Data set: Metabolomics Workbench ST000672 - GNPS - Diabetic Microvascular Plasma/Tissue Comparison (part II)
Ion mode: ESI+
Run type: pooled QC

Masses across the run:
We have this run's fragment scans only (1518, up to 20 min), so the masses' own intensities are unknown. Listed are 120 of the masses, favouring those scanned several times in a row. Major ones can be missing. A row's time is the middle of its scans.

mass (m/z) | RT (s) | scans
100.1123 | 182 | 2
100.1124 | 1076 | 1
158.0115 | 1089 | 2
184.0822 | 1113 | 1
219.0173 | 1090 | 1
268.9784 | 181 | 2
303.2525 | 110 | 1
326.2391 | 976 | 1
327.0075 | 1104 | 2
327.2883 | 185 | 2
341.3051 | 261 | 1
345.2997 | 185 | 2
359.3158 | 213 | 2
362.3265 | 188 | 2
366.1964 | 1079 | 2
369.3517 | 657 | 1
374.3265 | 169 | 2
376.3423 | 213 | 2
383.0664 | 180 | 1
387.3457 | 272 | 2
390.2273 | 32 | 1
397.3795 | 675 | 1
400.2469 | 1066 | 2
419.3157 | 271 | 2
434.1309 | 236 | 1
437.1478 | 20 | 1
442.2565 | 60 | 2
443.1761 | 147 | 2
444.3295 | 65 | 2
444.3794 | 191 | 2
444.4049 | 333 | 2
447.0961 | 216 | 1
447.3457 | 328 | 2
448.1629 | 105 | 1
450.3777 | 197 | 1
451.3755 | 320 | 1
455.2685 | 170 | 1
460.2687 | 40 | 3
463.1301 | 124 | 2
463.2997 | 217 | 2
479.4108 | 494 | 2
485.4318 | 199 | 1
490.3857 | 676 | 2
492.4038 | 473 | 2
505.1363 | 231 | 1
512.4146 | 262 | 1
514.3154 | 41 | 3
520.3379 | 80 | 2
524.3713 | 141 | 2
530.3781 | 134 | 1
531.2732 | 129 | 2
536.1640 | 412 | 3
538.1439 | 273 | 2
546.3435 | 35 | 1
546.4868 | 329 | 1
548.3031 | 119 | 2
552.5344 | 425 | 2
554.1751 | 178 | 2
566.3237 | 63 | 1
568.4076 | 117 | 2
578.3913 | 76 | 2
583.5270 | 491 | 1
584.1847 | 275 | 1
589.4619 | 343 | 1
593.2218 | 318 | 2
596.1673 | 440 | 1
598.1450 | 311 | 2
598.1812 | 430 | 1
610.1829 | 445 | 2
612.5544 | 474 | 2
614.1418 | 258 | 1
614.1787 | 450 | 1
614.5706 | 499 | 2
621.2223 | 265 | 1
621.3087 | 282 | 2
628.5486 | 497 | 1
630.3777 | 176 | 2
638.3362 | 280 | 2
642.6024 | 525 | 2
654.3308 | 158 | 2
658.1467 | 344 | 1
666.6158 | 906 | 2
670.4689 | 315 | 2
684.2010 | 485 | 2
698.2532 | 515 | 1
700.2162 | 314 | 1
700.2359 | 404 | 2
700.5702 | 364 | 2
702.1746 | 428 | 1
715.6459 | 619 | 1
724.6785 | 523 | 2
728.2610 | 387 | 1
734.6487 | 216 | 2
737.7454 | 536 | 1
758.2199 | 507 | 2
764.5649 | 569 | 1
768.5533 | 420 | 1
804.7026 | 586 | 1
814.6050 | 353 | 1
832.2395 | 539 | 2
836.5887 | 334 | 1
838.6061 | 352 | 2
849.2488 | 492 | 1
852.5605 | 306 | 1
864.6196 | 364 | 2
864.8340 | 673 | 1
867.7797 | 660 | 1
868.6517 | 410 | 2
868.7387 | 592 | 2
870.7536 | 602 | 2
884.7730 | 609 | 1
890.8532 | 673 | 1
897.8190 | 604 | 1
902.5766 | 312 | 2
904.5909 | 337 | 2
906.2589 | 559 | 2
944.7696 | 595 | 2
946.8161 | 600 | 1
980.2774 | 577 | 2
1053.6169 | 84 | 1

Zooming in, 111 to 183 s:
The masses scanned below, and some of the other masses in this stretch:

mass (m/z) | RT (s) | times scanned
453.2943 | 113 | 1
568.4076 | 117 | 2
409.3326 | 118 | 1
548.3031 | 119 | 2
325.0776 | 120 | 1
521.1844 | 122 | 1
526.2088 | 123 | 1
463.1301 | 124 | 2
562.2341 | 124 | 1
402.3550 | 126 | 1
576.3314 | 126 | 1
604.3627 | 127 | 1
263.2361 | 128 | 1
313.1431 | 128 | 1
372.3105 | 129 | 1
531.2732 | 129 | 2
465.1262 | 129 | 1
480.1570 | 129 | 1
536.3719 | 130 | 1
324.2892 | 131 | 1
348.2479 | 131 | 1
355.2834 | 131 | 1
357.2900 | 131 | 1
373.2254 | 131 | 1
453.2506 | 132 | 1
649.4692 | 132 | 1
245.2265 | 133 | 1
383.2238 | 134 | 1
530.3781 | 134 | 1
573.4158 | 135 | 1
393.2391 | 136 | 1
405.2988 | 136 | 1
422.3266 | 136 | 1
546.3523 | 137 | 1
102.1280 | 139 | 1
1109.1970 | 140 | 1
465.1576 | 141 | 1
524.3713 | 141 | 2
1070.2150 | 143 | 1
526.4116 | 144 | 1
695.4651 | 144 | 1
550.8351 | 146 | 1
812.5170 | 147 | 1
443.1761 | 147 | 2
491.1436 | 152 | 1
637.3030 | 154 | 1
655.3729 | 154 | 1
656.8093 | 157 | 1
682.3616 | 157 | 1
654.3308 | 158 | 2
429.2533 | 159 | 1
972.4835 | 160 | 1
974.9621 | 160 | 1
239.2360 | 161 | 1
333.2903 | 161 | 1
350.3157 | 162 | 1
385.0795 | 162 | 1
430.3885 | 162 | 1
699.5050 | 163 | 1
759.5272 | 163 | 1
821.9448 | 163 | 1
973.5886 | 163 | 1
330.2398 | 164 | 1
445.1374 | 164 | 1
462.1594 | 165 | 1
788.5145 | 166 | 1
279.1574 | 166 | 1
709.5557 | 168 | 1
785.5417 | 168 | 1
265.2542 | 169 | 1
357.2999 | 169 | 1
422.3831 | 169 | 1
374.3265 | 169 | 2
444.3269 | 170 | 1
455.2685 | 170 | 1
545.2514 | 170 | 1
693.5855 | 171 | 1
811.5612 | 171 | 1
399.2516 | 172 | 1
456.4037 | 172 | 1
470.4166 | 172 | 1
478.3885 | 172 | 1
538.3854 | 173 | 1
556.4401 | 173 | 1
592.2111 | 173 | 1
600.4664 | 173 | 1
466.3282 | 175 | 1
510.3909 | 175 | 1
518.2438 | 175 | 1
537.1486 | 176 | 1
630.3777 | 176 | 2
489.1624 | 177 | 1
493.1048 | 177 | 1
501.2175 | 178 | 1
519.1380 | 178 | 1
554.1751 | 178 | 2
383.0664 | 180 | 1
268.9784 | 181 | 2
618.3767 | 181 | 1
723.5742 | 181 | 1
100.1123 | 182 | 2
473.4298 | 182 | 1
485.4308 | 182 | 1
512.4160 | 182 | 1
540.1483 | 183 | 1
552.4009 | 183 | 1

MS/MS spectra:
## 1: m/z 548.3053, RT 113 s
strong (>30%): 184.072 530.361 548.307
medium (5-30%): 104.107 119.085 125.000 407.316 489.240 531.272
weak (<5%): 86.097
Low-mass fragments fit 119.085 C9H11+, 104.107 C5H14NO+. No confident formula. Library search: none.

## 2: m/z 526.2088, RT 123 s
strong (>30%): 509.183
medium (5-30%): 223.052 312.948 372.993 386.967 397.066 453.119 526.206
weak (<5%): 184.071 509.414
Losses from the precursor: NH3 to 509.183. Candidate ion formulas, none certain: C32H29N3NaO3+, score 0.12. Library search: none.

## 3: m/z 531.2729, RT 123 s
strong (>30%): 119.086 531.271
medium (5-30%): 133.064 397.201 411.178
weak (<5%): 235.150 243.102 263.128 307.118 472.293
Tentative composition C33H39O6+. This ion alone may not settle the call.
Peaks: 119.086 C9H11+; 133.064 C9H9O+; 235.150 C18H19+; 243.102 C15H15O3+; 263.128 C15H19O4+; 307.118 C16H19O6+; 397.201 C24H29O5+ (C9H10O lost); 411.178 C24H27O6+ (C9H12 lost); 531.271 C33H39O6+ (precursor)

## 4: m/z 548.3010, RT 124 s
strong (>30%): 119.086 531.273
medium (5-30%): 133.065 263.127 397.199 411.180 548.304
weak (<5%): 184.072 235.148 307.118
C33H42NO6+; most likely C33H38O6 as [M+NH4]+. No structure assigned.
Peaks: 119.086 C9H11+; 133.065 C9H9O+; 263.127 C15H19O4+; 307.118 C16H19O6+; 397.199 C24H29O5+ (C9H13NO lost); 411.180 C24H27O6+ (C9H15N lost); 531.273 C33H39O6+ (NH3 lost); 548.304 C33H42NO6+ (precursor)

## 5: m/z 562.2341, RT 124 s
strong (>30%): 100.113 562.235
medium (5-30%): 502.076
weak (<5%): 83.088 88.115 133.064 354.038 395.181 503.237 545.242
Low-mass fragments fit 100.113 C6H14N+. Candidate ion formulas, none certain: C21H40NO16+, score 0.14. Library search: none.

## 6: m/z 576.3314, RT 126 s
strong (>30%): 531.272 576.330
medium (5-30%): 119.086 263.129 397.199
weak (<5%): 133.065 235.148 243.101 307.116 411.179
Low-mass fragments fit 119.086 C9H11+. Candidate ion formulas, none certain: C28H51NO9P+, score 0.16. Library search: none.

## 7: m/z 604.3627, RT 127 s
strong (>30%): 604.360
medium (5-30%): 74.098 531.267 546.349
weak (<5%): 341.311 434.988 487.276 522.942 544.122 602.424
Low-mass fragments fit 74.098 C4H12N+. No confident formula. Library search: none.

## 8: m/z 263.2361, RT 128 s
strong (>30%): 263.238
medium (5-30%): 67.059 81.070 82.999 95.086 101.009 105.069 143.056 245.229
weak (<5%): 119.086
Tentative composition C18H31O+. This ion alone may not settle the call.

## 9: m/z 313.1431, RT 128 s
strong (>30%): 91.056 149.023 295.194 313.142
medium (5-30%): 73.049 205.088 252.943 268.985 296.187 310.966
Tentative composition C19H21O4+. This scan alone may not settle the call.

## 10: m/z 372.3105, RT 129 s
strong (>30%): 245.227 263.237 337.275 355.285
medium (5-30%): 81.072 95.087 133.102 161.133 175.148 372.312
Level 3: C21H38O4 | [M+NH4]+ | MG 18:2 or isomer. Double-bond position and branching are not determined. Class: monoacylglycerol.
Peaks: 95.087 C7H11+; 133.102 C10H13+; 161.133 C12H17+; 175.148 C13H19+; 245.227 C18H29+; 263.237 C18H31O+; 337.275 C21H37O3+ (H2O + NH3 lost); 372.312 C21H42NO4+ (precursor)

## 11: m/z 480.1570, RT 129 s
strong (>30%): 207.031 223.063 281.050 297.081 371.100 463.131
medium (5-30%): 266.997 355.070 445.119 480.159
Losses from the precursor: NH3 to 463.131, H2O + NH3 to 445.119. No confident formula. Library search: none.

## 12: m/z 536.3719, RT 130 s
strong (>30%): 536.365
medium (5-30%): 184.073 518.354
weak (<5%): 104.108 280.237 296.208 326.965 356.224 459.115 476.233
Level 3: LPC 19:1 | C27H54NO7P | [M+H]+. The chain is known only by its carbons and double bonds.
Peaks: 104.108 C5H14NO+; 184.073 C5H15NO4P+

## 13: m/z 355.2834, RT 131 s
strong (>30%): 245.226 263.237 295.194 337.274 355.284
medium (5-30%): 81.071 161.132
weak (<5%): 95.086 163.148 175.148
Elutes with scan 10, and the two masses fit one molecule, C21H38O4, as [M+NH4]+ there and [M+H]+ here. That would make the ion C21H39O4+.
Peaks: 81.071 C6H9+; 95.086 C7H11+; 163.148 C12H19+ (C9H20O4 lost); 175.148 C13H19+; 245.226 C18H29+; 263.237 C18H31O+ (C3H8O3 lost); 337.274 C21H37O3+ (H2O lost); 355.284 C21H39O4+ (precursor)

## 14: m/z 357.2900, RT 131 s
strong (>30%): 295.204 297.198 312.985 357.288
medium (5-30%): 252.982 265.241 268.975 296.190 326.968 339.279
Tentative composition C21H39O4+. The selected precursor is its M+2 isotope peak.

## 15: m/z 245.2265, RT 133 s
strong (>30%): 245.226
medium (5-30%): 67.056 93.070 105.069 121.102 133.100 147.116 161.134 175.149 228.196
Composition C18H29+; not identified further. This scan alone may not settle the call.

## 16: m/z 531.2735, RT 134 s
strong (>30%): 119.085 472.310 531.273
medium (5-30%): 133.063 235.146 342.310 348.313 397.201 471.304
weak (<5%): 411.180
Tentative composition C33H39O6+. This ion alone may not settle the call.

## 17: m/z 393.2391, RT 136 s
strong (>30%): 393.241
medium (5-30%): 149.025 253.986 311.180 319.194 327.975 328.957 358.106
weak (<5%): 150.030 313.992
Tentative composition C21H38KO4+. This ion alone may not settle the call.

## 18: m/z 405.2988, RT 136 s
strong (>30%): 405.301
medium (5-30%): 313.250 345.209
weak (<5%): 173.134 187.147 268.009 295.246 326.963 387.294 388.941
Tentative composition C25H41O4+. This scan alone may not settle the call.

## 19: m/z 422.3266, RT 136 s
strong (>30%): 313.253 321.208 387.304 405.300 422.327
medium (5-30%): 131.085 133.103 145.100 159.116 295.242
Composition C25H44NO4+; not identified further. Class: Glycerolipids.
Peaks: 131.085 C10H11+; 133.103 C10H13+; 295.242 C22H31+; 313.253 C22H33O+; 321.208 C19H29O4+ (C6H15N lost); 405.300 C25H41O4+ (NH3 lost); 422.327 C25H44NO4+ (precursor)

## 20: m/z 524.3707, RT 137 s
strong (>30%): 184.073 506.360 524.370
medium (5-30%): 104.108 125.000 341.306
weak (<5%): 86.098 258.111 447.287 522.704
Lipid: LPC 18:0 (C26H54NO7P, [M+H]+).
Peaks: 104.108 C5H14NO+; 125.000 C2H6O4P+; 184.073 C5H15NO4P+; 341.306 C21H41O3+ (C5H14NO4P lost); 506.360 C26H53NO6P+ (H2O lost); 524.370 C26H55NO7P+ (precursor)

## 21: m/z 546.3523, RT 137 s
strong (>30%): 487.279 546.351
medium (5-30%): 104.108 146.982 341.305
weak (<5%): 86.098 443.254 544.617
Appears at about the same time as scan 20, and the two masses fit one molecule, C26H54NO7P, as [M+H]+ there and [M+Na]+ here. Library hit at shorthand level: LPC 18:0 | C26H54NO7P | [M+Na]+. Belongs to lysophosphatidylcholine.
Peaks: 104.108 C5H14NO+; 146.982 C2H5NaO4P+; 341.305 C21H41O3+; 443.254 C21H41NaO6P+ (C5H13NO lost); 487.279 C23H45NaO7P+ (C3H9N lost); 546.351 C26H54NNaO7P+ (precursor)

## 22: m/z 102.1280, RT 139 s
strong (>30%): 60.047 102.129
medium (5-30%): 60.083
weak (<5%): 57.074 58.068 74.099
Tentative composition C6H16N+.

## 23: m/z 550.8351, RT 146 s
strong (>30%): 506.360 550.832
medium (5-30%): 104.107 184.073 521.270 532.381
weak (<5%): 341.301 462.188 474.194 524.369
Low-mass fragments fit 104.107 C5H14NO+. No confident formula. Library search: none.

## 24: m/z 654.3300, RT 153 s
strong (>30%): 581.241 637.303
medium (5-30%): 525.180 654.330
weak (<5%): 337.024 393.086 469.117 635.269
Tentatively CC(C)(C)c1ccc(OP2(=O)OCC3(CO2)COP(=O)(Oc2ccc(C(C)(C)C)cc2C(C)(C)C)OC3)c(C(C)(C)C)c1 (C33H50O8P2, [M+NH4]+).
Peaks: 393.086 C15H23O8P2+; 525.180 C25H35O8P2+ (C8H19N lost); 581.241 C29H43O8P2+ (C4H11N lost); 637.303 C33H51O8P2+ (NH3 lost); 654.330 C33H54NO8P2+ (precursor)
Ranked candidates for C33H50O8P2 [M+NH4]+: CC(C)(C)c1ccc(OP2(=O)OCC3(CO2)COP(=O)(Oc2ccc(C(C)(C)C)cc2C(C)(C)C)OC3)c(C(C)(C)C)c1: 63%; something else: 37%

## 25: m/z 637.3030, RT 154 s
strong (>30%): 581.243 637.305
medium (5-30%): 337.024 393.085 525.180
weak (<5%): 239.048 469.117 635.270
Elutes with scan 24, and together they fit one molecule, C33H50O8P2, as [M+NH4]+ there and [M+H]+ here. So this ion is probably C33H51O8P2+.
Peaks: 337.024 C11H15O8P2+; 393.085 C15H23O8P2+; 469.117 C21H27O8P2+ (C12H24 lost); 525.180 C25H35O8P2+ (C8H16 lost); 581.243 C29H43O8P2+ (C4H8 lost); 637.305 C33H51O8P2+ (precursor)

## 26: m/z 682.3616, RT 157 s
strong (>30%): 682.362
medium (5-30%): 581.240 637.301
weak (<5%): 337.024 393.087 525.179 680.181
Candidate ion formulas, none certain: C35H56NO10S+, score 0.17. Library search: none.

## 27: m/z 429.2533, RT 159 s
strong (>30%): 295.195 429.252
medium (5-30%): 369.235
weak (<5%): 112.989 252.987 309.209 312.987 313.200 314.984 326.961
Losses from the precursor: C2H4O2 to 369.235. Candidate ion formulas, none certain: C28H33N2O2+, score 0.31. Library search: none.

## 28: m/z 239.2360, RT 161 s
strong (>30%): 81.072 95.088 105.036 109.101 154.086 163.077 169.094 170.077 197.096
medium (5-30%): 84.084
Low-mass fragments fit 109.101 C8H13+. No confident formula. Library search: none.

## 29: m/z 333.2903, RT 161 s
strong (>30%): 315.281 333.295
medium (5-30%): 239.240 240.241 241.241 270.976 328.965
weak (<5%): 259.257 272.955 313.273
Losses from the precursor: H2O to 315.281. Candidate ion formulas, none certain: C21H37N2O+, score 0.87; C19H42O2P+, score 0.10. Top candidate: [M+H]+ of C21H36N2O. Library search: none.

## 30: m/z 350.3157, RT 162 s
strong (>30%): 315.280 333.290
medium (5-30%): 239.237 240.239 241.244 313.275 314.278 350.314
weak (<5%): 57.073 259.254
Losses from the precursor: NH3 to 333.290, H2O + NH3 to 315.280. Candidate ion formulas, none certain: C21H40N3O+, score 0.95. Top candidate: [M+H]+ of C21H39N3O. Assuming C21H40N3O+: fragment formulas: 333.290 C21H37N2O+, 315.280 C21H35N2+, 239.237 C16H31O+. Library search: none.

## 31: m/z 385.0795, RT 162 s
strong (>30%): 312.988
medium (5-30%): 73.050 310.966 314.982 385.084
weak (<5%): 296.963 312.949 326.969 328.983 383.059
Reads as inorganic or metal-containing ion.

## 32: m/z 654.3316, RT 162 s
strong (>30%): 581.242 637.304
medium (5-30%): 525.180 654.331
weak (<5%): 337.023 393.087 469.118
Tentative composition C33H54NO8P2+.
Peaks: 525.180 C25H35O8P2+ (C8H19N lost); 581.242 C29H43O8P2+ (C4H11N lost); 637.304 C33H51O8P2+ (NH3 lost); 654.331 C33H54NO8P2+ (precursor)
Ranked candidates for C33H50O8P2 [M+NH4]+: CC(C)(C)c1ccc(OP2(=O)OCC3(CO2)COP(=O)(Oc2ccc(C(C)(C)C)cc2C(C)(C)C)OC3)c(C(C)(C)C)c1: 38%; something else: 62%

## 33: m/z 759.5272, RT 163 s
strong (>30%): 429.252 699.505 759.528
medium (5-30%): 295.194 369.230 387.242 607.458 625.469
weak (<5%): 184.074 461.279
Losses from the precursor: C2H4O2 to 699.505. Candidate ion formulas, none certain: C40H76N2O9P+, score 0.10. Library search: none.

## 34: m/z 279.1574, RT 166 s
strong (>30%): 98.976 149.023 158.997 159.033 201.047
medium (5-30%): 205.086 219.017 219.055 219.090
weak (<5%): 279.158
Likely calcium adduct ion: CaC10H27N2O4+.

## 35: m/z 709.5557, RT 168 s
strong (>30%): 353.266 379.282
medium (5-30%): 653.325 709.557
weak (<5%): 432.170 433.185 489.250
Candidate ion formulas, none certain: C40H78NaO8+, score 0.13. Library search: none.

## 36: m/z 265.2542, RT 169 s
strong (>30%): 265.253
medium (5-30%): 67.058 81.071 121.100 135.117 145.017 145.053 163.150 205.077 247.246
Composition C18H33O+; not identified further. This scan alone may not settle the call.

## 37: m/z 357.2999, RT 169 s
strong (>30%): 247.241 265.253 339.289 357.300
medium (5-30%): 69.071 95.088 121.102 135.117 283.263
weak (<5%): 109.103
C21H40O4, seen as [M+H]+: MG 18:1. The chain is known only by its carbons and double bonds. (monoacylglycerol).
Peaks: 69.071 C5H9+; 121.102 C9H13+; 135.117 C10H15+; 247.241 C18H31+; 265.253 C18H33O+ (C3H8O3 lost); 283.263 C18H35O2+ (C3H6O2 lost); 339.289 C21H39O3+ (H2O lost); 357.300 C21H41O4+ (precursor)

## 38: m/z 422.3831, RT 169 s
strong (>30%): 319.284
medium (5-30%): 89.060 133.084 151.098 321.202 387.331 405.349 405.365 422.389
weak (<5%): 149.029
Tentative composition C23H52NO5+. The call may need more than this one scan.
Peaks: 319.284 C18H39O4+ (C5H13NO lost); 422.389 C23H52NO5+ (precursor)
Ranked candidates for C23H48O5 [M+NH4]+: 2-[2-[2-(2-pentadecoxyethoxy)ethoxy]ethoxy]ethanol, CCCCCCCCCCCCCCCOCCOCCOCCOCCO: 26%; something else: 74%

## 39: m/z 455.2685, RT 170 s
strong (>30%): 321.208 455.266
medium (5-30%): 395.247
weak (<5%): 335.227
Tentative composition C28H36N2NaO2+. This ion alone may not settle the call.
Peaks: 395.247 C26H32N2Na+ (C2H4O2 lost); 455.266 C28H36N2NaO2+ (precursor)

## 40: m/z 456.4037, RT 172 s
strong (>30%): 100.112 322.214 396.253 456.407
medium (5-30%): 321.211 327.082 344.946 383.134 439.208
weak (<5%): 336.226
Tentative composition C27H54NO4+. This scan alone may not settle the call. Much of the strong signal is not assigned to this ion.

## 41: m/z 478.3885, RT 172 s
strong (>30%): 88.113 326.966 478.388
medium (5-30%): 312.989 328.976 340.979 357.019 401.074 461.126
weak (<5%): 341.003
Composition C29H52NO4+; not identified further. This scan alone may not settle the call. Much of the strong signal is not assigned to this ion.

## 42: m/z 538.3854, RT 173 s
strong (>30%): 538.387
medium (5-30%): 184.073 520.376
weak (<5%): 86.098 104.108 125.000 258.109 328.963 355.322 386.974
Lipid: LPC 19:0 (C27H56NO7P, [M+H]+). Branching and the place of the chain on the backbone are not determined.
Peaks: 104.108 C5H14NO+; 125.000 C2H6O4P+; 184.073 C5H15NO4P+; 355.322 C22H43O3+ (C5H14NO4P lost); 520.376 C27H55NO6P+ (H2O lost); 538.387 C27H57NO7P+ (precursor)

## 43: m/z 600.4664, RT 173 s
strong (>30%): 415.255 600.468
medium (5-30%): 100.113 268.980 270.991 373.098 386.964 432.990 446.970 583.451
Composition C30H66NO10+; not identified further.

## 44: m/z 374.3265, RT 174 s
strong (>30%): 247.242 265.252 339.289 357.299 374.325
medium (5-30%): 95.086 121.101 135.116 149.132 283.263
Comes out with scan 37, and together they fit one molecule, C21H40O4, as [M+H]+ there and [M+NH4]+ here. Lipid MG 18:1 (C21H40O4, [M+NH4]+); chains and positions are not fixed.
Peaks: 95.086 C7H11+; 121.101 C9H13+; 149.132 C11H17+; 247.242 C18H31+; 265.252 C18H33O+; 283.263 C18H35O2+ (C3H9NO2 lost); 339.289 C21H39O3+ (H2O + NH3 lost); 357.299 C21H41O4+ (NH3 lost); 374.325 C21H44NO4+ (precursor)

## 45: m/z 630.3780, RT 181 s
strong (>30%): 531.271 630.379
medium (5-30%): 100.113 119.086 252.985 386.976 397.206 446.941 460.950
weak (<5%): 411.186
Low-mass fragments fit 119.086 C9H11+, 100.113 C6H14N+. No confident formula. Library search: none.

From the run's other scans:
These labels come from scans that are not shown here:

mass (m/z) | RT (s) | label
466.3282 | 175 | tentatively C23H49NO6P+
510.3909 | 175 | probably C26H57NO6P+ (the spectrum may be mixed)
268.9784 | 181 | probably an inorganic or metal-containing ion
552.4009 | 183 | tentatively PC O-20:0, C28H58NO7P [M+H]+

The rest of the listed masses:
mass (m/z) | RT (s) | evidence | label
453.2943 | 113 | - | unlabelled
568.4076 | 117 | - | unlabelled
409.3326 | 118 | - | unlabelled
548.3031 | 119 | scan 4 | probably C33H38O6 [M+NH4]+
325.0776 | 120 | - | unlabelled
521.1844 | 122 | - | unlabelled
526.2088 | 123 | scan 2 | unlabelled
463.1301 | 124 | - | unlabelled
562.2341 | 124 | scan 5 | unlabelled
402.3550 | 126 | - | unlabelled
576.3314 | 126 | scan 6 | unlabelled
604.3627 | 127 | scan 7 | unlabelled
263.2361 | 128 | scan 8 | tentatively C18H31O+
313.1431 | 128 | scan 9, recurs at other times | tentatively C19H21O4+ (perhaps background, or a peak's tail)
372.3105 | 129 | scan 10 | tentatively MG 18:2 or an isomer, C21H38O4 [M+NH4]+
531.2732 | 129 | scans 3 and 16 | tentatively C33H39O6+
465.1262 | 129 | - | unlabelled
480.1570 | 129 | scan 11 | unlabelled
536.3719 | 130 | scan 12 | LPC 19:1, C27H54NO7P [M+H]+
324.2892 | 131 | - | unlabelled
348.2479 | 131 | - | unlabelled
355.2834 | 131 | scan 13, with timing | probably [M+H]+ of the molecule that gives 372.3105 (tentatively MG 18:2 or an isomer)
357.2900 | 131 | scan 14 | perhaps an isotope peak of C21H39O4+
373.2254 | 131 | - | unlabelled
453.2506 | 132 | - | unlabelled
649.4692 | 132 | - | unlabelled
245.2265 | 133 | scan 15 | probably C18H29+
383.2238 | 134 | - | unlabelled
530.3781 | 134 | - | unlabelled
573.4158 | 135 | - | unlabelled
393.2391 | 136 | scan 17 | tentatively C21H38KO4+
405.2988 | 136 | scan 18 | tentatively C25H41O4+
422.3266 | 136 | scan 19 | C25H44NO4+
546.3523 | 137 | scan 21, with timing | probably [M+Na]+ of the molecule that gives 524.3713 (LPC 18:0)
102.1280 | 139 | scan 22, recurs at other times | tentatively C6H16N+ (perhaps background, or a peak's tail)
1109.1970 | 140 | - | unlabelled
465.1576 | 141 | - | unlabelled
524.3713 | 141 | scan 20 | LPC 18:0, C26H54NO7P [M+H]+
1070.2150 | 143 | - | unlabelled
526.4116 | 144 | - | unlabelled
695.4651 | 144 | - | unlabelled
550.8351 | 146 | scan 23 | unlabelled
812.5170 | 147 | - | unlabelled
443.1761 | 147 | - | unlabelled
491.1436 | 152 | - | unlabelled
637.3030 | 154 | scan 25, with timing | probably [M+H]+ of the molecule that gives 654.3308 (C33H50O8P2), usually a lab contaminant
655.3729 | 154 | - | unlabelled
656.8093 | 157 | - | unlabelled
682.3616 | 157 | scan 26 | unlabelled
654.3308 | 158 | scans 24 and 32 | tentatively CC(C)(C)c1ccc(OP2(=O)OCC3(CO2)COP(=O)(Oc2ccc(C(C)(C)C)cc2C(C)(C)C)OC3)c(C(C)(C)C)c1, C33H50O8P2 [M+NH4]+, usually a lab contaminant
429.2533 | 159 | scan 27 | unlabelled
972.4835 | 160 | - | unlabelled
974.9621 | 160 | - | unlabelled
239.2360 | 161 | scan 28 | unlabelled
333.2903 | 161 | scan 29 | unlabelled
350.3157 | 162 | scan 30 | unlabelled
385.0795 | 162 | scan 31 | probably an inorganic or metal-containing ion
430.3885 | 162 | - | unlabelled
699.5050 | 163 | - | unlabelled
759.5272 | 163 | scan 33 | unlabelled
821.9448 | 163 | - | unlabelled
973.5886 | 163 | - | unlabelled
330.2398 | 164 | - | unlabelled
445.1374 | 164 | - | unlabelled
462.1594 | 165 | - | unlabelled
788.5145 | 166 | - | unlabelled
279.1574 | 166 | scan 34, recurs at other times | probably a calcium adduct ion (perhaps background, or a peak's tail)
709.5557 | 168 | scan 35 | unlabelled
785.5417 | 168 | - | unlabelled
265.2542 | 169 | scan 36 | probably C18H33O+
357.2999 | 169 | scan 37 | putatively MG 18:1, C21H40O4 [M+H]+
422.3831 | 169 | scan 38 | tentatively C23H52NO5+
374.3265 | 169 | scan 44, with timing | probably [M+NH4]+ of the molecule that gives 357.2999 (putatively MG 18:1)
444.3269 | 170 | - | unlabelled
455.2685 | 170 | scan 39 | tentatively C28H36N2NaO2+
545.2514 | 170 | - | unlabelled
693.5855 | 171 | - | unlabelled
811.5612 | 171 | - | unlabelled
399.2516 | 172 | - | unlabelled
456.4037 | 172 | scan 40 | tentatively C27H54NO4+ (the spectrum may be mixed)
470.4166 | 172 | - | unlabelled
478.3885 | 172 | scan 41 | probably C29H52NO4+ (the spectrum may be mixed)
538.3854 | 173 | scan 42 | LPC 19:0, C27H56NO7P [M+H]+
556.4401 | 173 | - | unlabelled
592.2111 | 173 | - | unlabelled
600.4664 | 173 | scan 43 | probably C30H66NO10+
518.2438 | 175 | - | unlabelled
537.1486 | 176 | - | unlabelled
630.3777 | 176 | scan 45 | unlabelled
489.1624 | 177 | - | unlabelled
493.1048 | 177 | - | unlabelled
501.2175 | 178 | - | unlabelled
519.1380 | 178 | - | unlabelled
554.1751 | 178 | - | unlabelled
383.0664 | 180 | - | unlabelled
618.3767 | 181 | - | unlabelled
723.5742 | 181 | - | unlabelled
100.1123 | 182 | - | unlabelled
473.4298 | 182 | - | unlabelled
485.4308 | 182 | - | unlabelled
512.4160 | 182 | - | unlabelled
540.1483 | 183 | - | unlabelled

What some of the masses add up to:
- At 129 s, 2 masses probably come from one molecule, tentatively MG 18:2 or an isomer (C21H38O4): 372.3105 [M+NH4]+ and 355.2834 [M+H]+.
- At 141 s, 2 masses probably come from one molecule, LPC 18:0 (C26H54NO7P): 524.3713 [M+H]+ and 546.3523 [M+Na]+.
- At 158 s, 2 masses probably come from one molecule, tentatively CC(C)(C)c1ccc(OP2(=O)OCC3(CO2)COP(=O)(Oc2ccc(C(C)(C)C)cc2C(C)(C)C)OC3)c(C(C)(C)C)c1 (C33H50O8P2), usually a lab contaminant: 654.3308 [M+NH4]+ and 637.3030 [M+H]+.
- At 169 s, 2 masses probably come from one molecule, putatively MG 18:1 (C21H40O4): 357.2999 [M+H]+ and 374.3265 [M+NH4]+.